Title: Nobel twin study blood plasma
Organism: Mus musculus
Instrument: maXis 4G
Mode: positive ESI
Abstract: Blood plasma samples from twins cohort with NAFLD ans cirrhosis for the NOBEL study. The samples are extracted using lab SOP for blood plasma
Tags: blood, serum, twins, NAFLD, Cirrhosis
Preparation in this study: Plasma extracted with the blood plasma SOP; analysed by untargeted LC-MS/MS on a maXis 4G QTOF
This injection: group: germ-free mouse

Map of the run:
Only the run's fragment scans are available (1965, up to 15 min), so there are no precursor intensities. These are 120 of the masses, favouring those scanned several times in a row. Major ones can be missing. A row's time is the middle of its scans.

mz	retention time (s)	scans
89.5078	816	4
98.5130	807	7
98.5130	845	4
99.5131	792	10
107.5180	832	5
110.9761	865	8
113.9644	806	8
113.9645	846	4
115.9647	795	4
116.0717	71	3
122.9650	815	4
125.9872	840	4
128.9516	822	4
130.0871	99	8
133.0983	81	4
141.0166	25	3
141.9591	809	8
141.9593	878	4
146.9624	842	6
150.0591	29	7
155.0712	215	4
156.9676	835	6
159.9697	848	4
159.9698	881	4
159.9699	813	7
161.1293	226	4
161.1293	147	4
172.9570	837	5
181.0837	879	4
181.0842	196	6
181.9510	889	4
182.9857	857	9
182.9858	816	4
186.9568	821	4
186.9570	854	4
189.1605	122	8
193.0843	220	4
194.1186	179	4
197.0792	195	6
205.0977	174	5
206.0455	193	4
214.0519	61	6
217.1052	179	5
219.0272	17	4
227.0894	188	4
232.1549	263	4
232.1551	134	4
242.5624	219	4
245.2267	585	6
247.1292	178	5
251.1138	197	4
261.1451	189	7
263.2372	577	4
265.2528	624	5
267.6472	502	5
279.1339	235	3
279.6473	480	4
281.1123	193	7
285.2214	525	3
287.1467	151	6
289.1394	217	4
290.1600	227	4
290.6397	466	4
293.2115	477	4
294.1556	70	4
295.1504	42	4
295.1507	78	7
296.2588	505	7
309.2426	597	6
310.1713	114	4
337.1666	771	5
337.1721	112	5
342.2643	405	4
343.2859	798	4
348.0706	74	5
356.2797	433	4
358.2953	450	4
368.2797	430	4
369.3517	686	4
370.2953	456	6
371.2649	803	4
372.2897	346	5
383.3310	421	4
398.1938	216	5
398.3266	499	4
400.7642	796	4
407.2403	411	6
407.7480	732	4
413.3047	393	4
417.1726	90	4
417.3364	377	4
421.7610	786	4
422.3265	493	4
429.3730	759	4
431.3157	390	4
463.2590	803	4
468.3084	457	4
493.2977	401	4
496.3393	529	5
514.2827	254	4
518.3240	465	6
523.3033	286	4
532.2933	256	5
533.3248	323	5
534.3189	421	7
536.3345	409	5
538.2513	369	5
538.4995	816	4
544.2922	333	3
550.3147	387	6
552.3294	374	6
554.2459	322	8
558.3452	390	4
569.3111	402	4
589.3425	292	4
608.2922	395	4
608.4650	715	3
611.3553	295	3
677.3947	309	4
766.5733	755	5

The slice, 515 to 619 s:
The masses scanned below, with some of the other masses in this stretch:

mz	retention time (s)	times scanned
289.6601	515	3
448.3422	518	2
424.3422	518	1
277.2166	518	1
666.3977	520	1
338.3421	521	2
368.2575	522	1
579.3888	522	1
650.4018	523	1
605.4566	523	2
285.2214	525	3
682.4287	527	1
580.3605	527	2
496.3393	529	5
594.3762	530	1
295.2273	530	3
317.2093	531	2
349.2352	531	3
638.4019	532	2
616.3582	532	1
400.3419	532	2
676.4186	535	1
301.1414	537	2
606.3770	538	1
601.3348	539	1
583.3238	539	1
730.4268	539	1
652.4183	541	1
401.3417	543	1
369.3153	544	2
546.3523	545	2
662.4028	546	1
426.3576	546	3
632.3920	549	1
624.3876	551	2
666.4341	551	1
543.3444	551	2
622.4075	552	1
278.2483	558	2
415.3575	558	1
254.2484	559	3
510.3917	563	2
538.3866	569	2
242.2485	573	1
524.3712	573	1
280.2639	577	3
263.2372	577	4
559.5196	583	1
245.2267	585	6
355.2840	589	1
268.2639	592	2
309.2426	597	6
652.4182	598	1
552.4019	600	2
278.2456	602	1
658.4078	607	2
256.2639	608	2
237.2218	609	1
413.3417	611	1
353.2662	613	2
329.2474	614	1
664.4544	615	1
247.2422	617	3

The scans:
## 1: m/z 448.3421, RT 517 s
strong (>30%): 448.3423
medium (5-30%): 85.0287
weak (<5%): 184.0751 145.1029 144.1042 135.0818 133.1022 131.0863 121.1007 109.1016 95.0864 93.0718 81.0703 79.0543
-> Tentative: CAR 20:4 (C27H45NO4, [M+H]+). Compound class: acylcarnitine.
Fragment ions: 79.0543 C6H7+; 81.0703 C6H9+; 85.0287 C4H5O2+; 95.0864 C7H11+; 109.1016 C8H13+; 131.0863 C10H11+; 133.1022 C10H13+; 135.0818 C9H11O+; 145.1029 C11H13+; 448.3423 C27H46NO4+ (precursor)

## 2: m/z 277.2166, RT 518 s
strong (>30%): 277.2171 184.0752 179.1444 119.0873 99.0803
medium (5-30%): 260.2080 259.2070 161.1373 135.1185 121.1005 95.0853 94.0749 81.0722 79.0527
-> Mass differences fit H2O to 259.2070. Small ions: 95.0853 C7H11+. No confident formula. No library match.

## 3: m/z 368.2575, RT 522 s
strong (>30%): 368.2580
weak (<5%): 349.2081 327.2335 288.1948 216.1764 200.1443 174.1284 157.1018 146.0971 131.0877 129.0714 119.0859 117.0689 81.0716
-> Small ions: 174.1284 C12H16N+, 157.1018 C12H13+, 146.0971 C10H12N+, 119.0859 C9H11+. No confident formula. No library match.

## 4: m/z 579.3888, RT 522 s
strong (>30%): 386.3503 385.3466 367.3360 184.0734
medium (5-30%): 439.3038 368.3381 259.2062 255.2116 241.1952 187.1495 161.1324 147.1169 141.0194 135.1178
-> Small ions: 147.1169 C11H15+, 141.0194 C6H5O4+, 135.1178 C10H15+. No confident formula. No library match.

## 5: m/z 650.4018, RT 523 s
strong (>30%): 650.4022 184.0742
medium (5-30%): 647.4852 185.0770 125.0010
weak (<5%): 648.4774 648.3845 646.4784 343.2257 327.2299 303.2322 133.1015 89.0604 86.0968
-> Probably PC 24:2;O2, C32H61NO10P, as [M]+. Estimated probability 0.89.
Fragment ions: 125.0010 C2H6O4P+; 184.0742 C5H15NO4P+; 650.4022 C32H61NO10P+ (precursor)

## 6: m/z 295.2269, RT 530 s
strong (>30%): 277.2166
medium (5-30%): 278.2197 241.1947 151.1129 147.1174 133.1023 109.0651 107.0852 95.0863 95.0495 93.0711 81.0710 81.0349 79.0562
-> Ion C18H31O3+, likely [M+H]+ of C18H30O3; structure open. Estimated probability 0.94.
Fragment ions: 81.0349 C5H5O+; 81.0710 C6H9+; 93.0711 C7H9+; 95.0495 C6H7O+; 95.0863 C7H11+; 107.0852 C8H11+ loss of C10H20O3; 109.0651 C7H9O+ loss of C11H22O2; 133.1023 C10H13+ loss of C8H18O3; 147.1174 C11H15+ loss of C7H16O3; 151.1129 C10H15O+ loss of C8H16O2; 277.2166 C18H29O2+ loss of H2O

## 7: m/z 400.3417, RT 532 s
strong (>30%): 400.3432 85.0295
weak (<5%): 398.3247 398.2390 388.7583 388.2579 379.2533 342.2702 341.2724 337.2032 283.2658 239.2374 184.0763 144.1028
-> Fragments are those of a acylcarnitine. Mass fits CAR 16:0, C23H45NO4, as [M+H]+.
Fragment ions: 85.0295 C4H5O2+; 239.2374 C16H31O+ loss of C7H15NO3; 283.2658 C18H35O2+ loss of C5H11NO2; 400.3432 C23H46NO4+ (precursor)

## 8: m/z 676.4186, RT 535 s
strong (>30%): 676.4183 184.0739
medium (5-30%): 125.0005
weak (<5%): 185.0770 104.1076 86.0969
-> Probably PC 26:3;O2, C34H62NO10P, as [M+H]+. Estimated probability 0.87.
Fragment ions: 125.0005 C2H6O4P+; 184.0739 C5H15NO4P+; 676.4183 C34H63NO10P+ (precursor)

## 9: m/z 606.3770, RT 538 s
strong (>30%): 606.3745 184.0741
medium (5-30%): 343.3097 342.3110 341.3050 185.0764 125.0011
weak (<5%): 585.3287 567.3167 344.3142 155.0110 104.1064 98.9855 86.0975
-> A weak lead: PC 22:2;O, C30H56NO9P, [M+H]+. Estimated probability 0.54.
Fragment ions: 125.0011 C2H6O4P+; 184.0741 C5H15NO4P+; 341.3050 C21H41O3+; 606.3745 C30H57NO9P+ (precursor)

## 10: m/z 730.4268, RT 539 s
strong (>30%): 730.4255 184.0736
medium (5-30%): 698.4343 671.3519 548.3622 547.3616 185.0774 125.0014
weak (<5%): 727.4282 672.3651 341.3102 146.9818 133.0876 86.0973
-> Tentative composition C35H66NNaO11P+. Estimated probability 0.89. Class: Glycerophospholipids.
Fragment ions: 86.0973 C5H12N+; 125.0014 C2H6O4P+; 730.4255 C35H66NNaO11P+ (precursor)

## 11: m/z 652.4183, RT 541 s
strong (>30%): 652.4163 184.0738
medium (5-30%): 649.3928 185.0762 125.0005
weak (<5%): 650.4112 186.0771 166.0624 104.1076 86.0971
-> The ion is C32H63NO10P+. Estimated probability 0.99.
Fragment ions: 125.0005 C2H6O4P+; 184.0738 C5H15NO4P+

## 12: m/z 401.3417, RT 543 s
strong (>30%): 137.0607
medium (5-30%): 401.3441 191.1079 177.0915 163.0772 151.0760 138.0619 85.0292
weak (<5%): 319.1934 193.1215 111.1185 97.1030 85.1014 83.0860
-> The ion is C27H45O2+. Estimated probability 0.99.
Fragment ions: 85.0292 C4H5O2+; 137.0607 C8H9O2+; 151.0760 C9H11O2+; 163.0772 C10H11O2+; 177.0915 C11H13O2+; 191.1079 C12H15O2+; 401.3441 C27H45O2+ (precursor)

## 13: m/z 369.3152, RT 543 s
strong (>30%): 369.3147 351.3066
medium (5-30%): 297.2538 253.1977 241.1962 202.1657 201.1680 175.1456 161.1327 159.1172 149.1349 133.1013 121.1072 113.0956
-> The ion is C26H41O+. Estimated probability 0.97.
Chance of each structure: CC(=O)CCCC(C)C1CCC2C3CC=C4CC(O)CCC4(C)C3CCC12C as [M+H-H2O]+: 0.15; CCC(=O)CCC(C)C1CCC2C3CC=C4CC(O)CCC4(C)C3CCC12C as [M+H-H2O]+: 0.07; CC(CC1=CCCC1)C1CCC2C3CC=C4CC(O)CCC4C3CCC12C as [M+H]+: 0.05; none of these: 0.73
Fragment ions: 133.1013 C10H13+; 159.1172 C12H15+; 161.1327 C12H17+; 241.1962 C18H25+ loss of C8H16O; 253.1977 C19H25+ loss of C7H16O; 351.3066 C26H39+ loss of H2O; 369.3147 C26H41O+ (precursor)

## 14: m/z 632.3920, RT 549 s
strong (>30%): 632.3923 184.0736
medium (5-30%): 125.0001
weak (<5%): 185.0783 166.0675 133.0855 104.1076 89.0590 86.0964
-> A weak lead: PC 24:3;O, C32H58NO9P, [M+H]+. Estimated probability 0.84.
Fragment ions: 125.0001 C2H6O4P+; 184.0736 C5H15NO4P+; 632.3923 C32H59NO9P+ (precursor)

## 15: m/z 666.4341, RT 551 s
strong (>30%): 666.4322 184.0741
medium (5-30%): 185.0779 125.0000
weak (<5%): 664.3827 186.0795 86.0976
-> Probably PC 25:1;O2, C33H64NO10P, as [M+H]+. Estimated probability 0.83.
Fragment ions: 125.0000 C2H6O4P+; 184.0741 C5H15NO4P+; 666.4322 C33H65NO10P+ (precursor)

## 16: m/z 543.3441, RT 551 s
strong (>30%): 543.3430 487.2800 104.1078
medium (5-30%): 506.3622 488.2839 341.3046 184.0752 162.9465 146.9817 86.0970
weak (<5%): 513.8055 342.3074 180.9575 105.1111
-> Small ions: 104.1078 C5H14NO+, 86.0970 C5H12N+. Commonly read as 104.1078 (choline), though other structures fit. No confident formula. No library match.

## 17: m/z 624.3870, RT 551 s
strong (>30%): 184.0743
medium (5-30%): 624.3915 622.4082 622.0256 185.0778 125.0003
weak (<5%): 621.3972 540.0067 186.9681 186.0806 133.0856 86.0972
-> A weak lead: PC 22:1;O2, C30H58NO10P, [M+H]+. Estimated probability 0.66.
Fragment ions: 125.0003 C2H6O4P+; 184.0743 C5H15NO4P+; 624.3915 C30H59NO10P+ (precursor)

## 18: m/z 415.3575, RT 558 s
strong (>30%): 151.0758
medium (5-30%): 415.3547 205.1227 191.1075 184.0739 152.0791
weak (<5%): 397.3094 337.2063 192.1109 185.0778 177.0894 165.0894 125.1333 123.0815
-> Tentative composition C28H47O2+. Estimated probability 0.87. Class: Prenol lipids.
Chance of each structure for C28H46O2 [M+H]+: CC(C)=CCCC(C)CCCC(C)CCCC1(C)CCc2cc(O)c(C)c(C)c2O1: 0.28; CC(C)=CCCC(C)CCCC(C)CCCC1(C)CCc2c(C)c(O)cc(C)c2O1: 0.13; none of these: 0.59
Fragment ions: 151.0758 C9H11O2+; 191.1075 C12H15O2+; 205.1227 C13H17O2+; 415.3547 C28H47O2+ (precursor)

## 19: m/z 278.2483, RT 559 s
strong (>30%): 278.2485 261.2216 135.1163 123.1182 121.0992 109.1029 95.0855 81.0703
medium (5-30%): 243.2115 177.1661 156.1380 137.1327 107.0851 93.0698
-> A weak lead: FA 18:3 amide, C18H31NO, [M+H]+. This scan alone may not settle the call. Estimated probability 0.60.
Fragment ions: 81.0703 C6H9+ loss of C12H23NO; 93.0698 C7H9+ loss of C11H23NO; 95.0855 C7H11+ loss of C11H21NO; 107.0851 C8H11+ loss of C10H21NO; 123.1182 C9H15+ loss of C9H17NO; 137.1327 C10H17+ loss of C8H15NO; 243.2115 C18H27+ loss of H2O + NH3; 261.2216 C18H29O+ loss of NH3; 278.2485 C18H32NO+ (precursor)

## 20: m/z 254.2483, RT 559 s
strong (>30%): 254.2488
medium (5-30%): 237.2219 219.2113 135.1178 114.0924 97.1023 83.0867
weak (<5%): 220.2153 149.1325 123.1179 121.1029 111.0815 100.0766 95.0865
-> Ion C16H32NO+, likely [M+H]+ of C16H31NO; structure open. Estimated probability 0.88. Class: Fatty Acyls.
Fragment ions: 83.0867 C6H11+ loss of C10H21NO; 95.0865 C7H11+ loss of C9H21NO; 97.1023 C7H13+ loss of C9H19NO; 100.0766 C5H10NO+ loss of C11H22; 111.0815 C7H11O+ loss of C9H21N; 114.0924 C6H12NO+ loss of C10H20; 123.1179 C9H15+ loss of C7H17NO; 135.1178 C10H15+; 219.2113 C16H27+ loss of H2O + NH3; 237.2219 C16H29O+ loss of NH3; 254.2488 C16H32NO+ (precursor)

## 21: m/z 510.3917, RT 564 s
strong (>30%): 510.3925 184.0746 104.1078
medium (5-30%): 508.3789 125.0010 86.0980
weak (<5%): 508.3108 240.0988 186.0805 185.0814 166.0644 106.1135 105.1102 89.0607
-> Probably LPC O-18:0, C26H56NO6P, as [M+H]+. Estimated probability 0.76.
Fragment ions: 104.1078 C5H14NO+; 125.0010 C2H6O4P+; 184.0746 C5H15NO4P+; 510.3925 C26H57NO6P+ (precursor)

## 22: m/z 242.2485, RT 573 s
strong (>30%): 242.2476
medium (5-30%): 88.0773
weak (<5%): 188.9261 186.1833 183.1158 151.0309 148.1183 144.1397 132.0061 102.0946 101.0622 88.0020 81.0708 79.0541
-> Small ions: 144.1397 C8H18NO+. No confident formula. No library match.

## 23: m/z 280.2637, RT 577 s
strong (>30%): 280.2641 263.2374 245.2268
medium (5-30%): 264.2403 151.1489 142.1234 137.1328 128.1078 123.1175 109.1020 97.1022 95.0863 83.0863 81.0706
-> Probably FA 18:2 amide, C18H33NO, as [M+H]+. Estimated probability 0.87.
Fragment ions: 81.0706 C6H9+ loss of C12H25NO; 83.0863 C6H11+ loss of C12H23NO; 95.0863 C7H11+ loss of C11H23NO; 97.1022 C7H13+ loss of C11H21NO; 109.1020 C8H13+ loss of C10H21NO; 123.1175 C9H15+ loss of C9H19NO; 128.1078 C7H14NO+ loss of C11H20; 137.1328 C10H17+ loss of C8H17NO; 142.1234 C8H16NO+ loss of C10H18; 151.1489 C11H19+ loss of C7H15NO; 245.2268 C18H29+ loss of H2O + NH3; 263.2374 C18H31O+ loss of NH3; 280.2641 C18H34NO+ (precursor)

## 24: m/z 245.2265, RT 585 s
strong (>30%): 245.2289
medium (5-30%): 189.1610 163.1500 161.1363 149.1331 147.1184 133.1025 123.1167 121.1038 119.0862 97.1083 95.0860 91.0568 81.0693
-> Tentative composition C18H29+. Possibly formed in the source.

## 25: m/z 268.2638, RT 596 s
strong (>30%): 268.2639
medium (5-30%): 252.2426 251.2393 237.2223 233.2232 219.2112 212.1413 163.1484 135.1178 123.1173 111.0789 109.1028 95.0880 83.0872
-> Tentative composition C17H34NO+.

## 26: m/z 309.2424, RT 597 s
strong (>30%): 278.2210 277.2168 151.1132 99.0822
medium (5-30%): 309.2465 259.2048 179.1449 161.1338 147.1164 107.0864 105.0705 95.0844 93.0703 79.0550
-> Probably FA 18:3;O methyl ester, C19H32O3, as [M+H]+. Estimated probability 0.73.
Fragment ions: 79.0550 C6H7+; 93.0703 C7H9+; 105.0705 C8H9+; 107.0864 C8H11+; 151.1132 C10H15O+ loss of C9H18O2; 161.1338 C12H17+ loss of C7H16O3; 179.1449 C12H19O+ loss of C7H14O2; 277.2168 C18H29O2+ loss of CH4O; 309.2465 C19H33O3+ (precursor)

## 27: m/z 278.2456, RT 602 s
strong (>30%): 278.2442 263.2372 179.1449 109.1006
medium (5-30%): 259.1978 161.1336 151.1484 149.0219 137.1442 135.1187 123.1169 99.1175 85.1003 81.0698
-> Small ions: 99.1175 C7H15+. No confident formula. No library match.

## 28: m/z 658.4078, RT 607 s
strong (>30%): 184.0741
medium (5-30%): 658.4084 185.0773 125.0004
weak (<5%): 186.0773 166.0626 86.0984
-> Tentative composition C34H61NO9P+. This scan alone may not settle the call. Estimated probability 0.80.
Fragment ions: 125.0004 C2H6O4P+; 184.0741 C5H15NO4P+; 658.4084 C34H61NO9P+ (precursor)

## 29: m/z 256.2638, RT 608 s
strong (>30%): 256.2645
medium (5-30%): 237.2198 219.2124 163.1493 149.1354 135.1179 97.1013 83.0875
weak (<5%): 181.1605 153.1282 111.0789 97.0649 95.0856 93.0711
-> The ion is C16H34NO+. Another ion of the same compound would help confirm this.

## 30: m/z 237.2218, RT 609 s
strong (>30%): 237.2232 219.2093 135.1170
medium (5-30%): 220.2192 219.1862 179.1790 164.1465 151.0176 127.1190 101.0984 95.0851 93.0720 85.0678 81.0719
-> Tentative composition C16H29O+.

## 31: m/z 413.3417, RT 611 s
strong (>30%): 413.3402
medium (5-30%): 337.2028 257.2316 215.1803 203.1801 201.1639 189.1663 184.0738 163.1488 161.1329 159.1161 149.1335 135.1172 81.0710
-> Small ions: 163.1488 C12H19+, 161.1329 C12H17+, 149.1335 C11H17+, 135.1172 C10H15+, 81.0710 C6H9+. No confident formula. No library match.

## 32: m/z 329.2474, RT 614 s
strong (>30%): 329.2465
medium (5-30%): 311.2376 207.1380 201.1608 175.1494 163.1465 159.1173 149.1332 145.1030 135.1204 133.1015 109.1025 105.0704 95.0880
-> Mass differences fit H2O to 311.2376. Small ions: 159.1173 C12H15+, 149.1332 C11H17+, 133.1015 C10H13+, 109.1025 C8H13+, 105.0704 C8H9+. No confident formula. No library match.

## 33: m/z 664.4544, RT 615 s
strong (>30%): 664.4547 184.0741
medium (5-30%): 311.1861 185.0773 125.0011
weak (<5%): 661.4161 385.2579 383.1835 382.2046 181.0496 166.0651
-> Ion C34H67NO9P+, likely [M+H]+ of C34H66NO9P; structure open. Estimated probability 0.83.
Fragment ions: 125.0011 C2H6O4P+; 181.0496 C9H9O4+; 184.0741 C5H15NO4P+; 311.1861 C17H27O5+; 664.4547 C34H67NO9P+ (precursor)

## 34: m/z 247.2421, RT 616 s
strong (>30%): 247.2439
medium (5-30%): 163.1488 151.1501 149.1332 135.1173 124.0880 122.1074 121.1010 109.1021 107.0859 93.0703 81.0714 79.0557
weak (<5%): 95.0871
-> The ion is C18H31+. This scan alone may not settle the call. Estimated probability 0.98.
Fragment ions: 93.0703 C7H9+ loss of C11H22; 107.0859 C8H11+ loss of C10H20; 109.1021 C8H13+ loss of C10H18; 121.1010 C9H13+ loss of C9H18; 135.1173 C10H15+ loss of C8H16; 149.1332 C11H17+ loss of C7H14; 163.1488 C12H19+ loss of C6H12; 247.2439 C18H31+ (precursor)

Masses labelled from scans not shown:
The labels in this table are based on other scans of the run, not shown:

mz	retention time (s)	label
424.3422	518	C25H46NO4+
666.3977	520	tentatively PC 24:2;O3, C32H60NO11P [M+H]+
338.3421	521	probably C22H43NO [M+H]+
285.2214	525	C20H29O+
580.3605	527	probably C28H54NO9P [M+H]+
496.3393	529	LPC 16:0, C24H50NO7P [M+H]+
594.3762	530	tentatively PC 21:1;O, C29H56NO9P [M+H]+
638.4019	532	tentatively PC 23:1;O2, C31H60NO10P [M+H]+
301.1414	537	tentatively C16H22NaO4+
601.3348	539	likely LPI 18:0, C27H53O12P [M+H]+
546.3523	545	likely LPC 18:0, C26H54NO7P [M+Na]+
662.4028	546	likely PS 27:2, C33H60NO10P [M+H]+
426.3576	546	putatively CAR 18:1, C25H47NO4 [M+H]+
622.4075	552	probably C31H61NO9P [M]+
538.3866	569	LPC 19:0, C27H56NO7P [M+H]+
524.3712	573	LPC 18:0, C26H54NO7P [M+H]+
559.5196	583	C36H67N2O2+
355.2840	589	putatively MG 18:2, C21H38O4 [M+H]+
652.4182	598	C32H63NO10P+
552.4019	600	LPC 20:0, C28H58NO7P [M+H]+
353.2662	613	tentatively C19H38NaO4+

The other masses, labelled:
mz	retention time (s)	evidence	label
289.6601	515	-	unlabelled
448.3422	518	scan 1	tentatively CAR 20:4 or an isomer, C27H45NO4 [M+H]+
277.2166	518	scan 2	unlabelled
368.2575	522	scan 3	unlabelled
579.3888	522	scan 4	unlabelled
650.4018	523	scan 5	likely PC 24:2;O2, C32H61NO10P [M]+
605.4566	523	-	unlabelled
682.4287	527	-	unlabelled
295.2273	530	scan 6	probably C18H30O3 [M+H]+
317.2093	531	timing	probably [M+Na]+ of the molecule that gives 295.2273 (C18H30O3)
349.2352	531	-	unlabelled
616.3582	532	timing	probably [M+Na]+ of the molecule that gives 594.3762 (tentatively PC 21:1;O)
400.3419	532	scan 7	CAR 16:0, C23H45NO4 [M+H]+
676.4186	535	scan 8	likely PC 26:3;O2, C34H62NO10P [M+H]+
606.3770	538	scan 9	tentatively PC 22:2;O, C30H56NO9P [M+H]+
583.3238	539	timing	probably [M+H-H2O]+ of the molecule that gives 601.3348 (likely LPI 18:0)
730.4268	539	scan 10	tentatively C35H66NNaO11P+
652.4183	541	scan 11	C32H63NO10P+
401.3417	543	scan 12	C27H45O2+
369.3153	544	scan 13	C26H41O+
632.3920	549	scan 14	tentatively PC 24:3;O, C32H58NO9P [M+H]+
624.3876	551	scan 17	tentatively PC 22:1;O2, C30H58NO10P [M+H]+
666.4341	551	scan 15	likely PC 25:1;O2, C33H64NO10P [M+H]+
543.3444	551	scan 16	unlabelled
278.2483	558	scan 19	tentatively FA 18:3 amide, C18H31NO [M+H]+
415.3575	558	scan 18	tentatively C28H47O2+
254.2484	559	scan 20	probably C16H31NO [M+H]+
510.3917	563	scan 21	likely LPC O-18:0, C26H56NO6P [M+H]+
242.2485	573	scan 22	unlabelled
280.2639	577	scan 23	likely FA 18:2 amide, C18H33NO [M+H]+
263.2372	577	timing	probably [M+H-NH3]+ of the molecule that gives 280.2639 (likely FA 18:2 amide)
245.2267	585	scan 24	tentatively C18H29+
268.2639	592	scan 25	tentatively C17H34NO+
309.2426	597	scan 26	likely FA 18:3;O methyl ester, C19H32O3 [M+H]+
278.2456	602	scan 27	unlabelled
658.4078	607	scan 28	tentatively C34H61NO9P+
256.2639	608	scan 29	probably C16H34NO+
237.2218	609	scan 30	tentatively C16H29O+
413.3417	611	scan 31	unlabelled
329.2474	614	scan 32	unlabelled
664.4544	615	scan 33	probably C34H66NO9P [M+H]+
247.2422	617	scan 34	probably C18H31+

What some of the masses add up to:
- At 530 s, 2 masses probably come from one molecule, tentatively PC 21:1;O (C29H56NO9P): 594.3762 [M+H]+ and 616.3582 [M+Na]+.
- At 530 s, 2 masses probably come from one molecule, C18H30O3: 295.2273 [M+H]+ and 317.2093 [M+Na]+.
- At 539 s, 2 masses probably come from one molecule, likely LPI 18:0 (C27H53O12P): 601.3348 [M+H]+ and 583.3238 [M+H-H2O]+.
- At 577 s, 2 masses probably come from one molecule, likely FA 18:2 amide (C18H33NO): 280.2639 [M+H]+ and 263.2372 [M+H-NH3]+.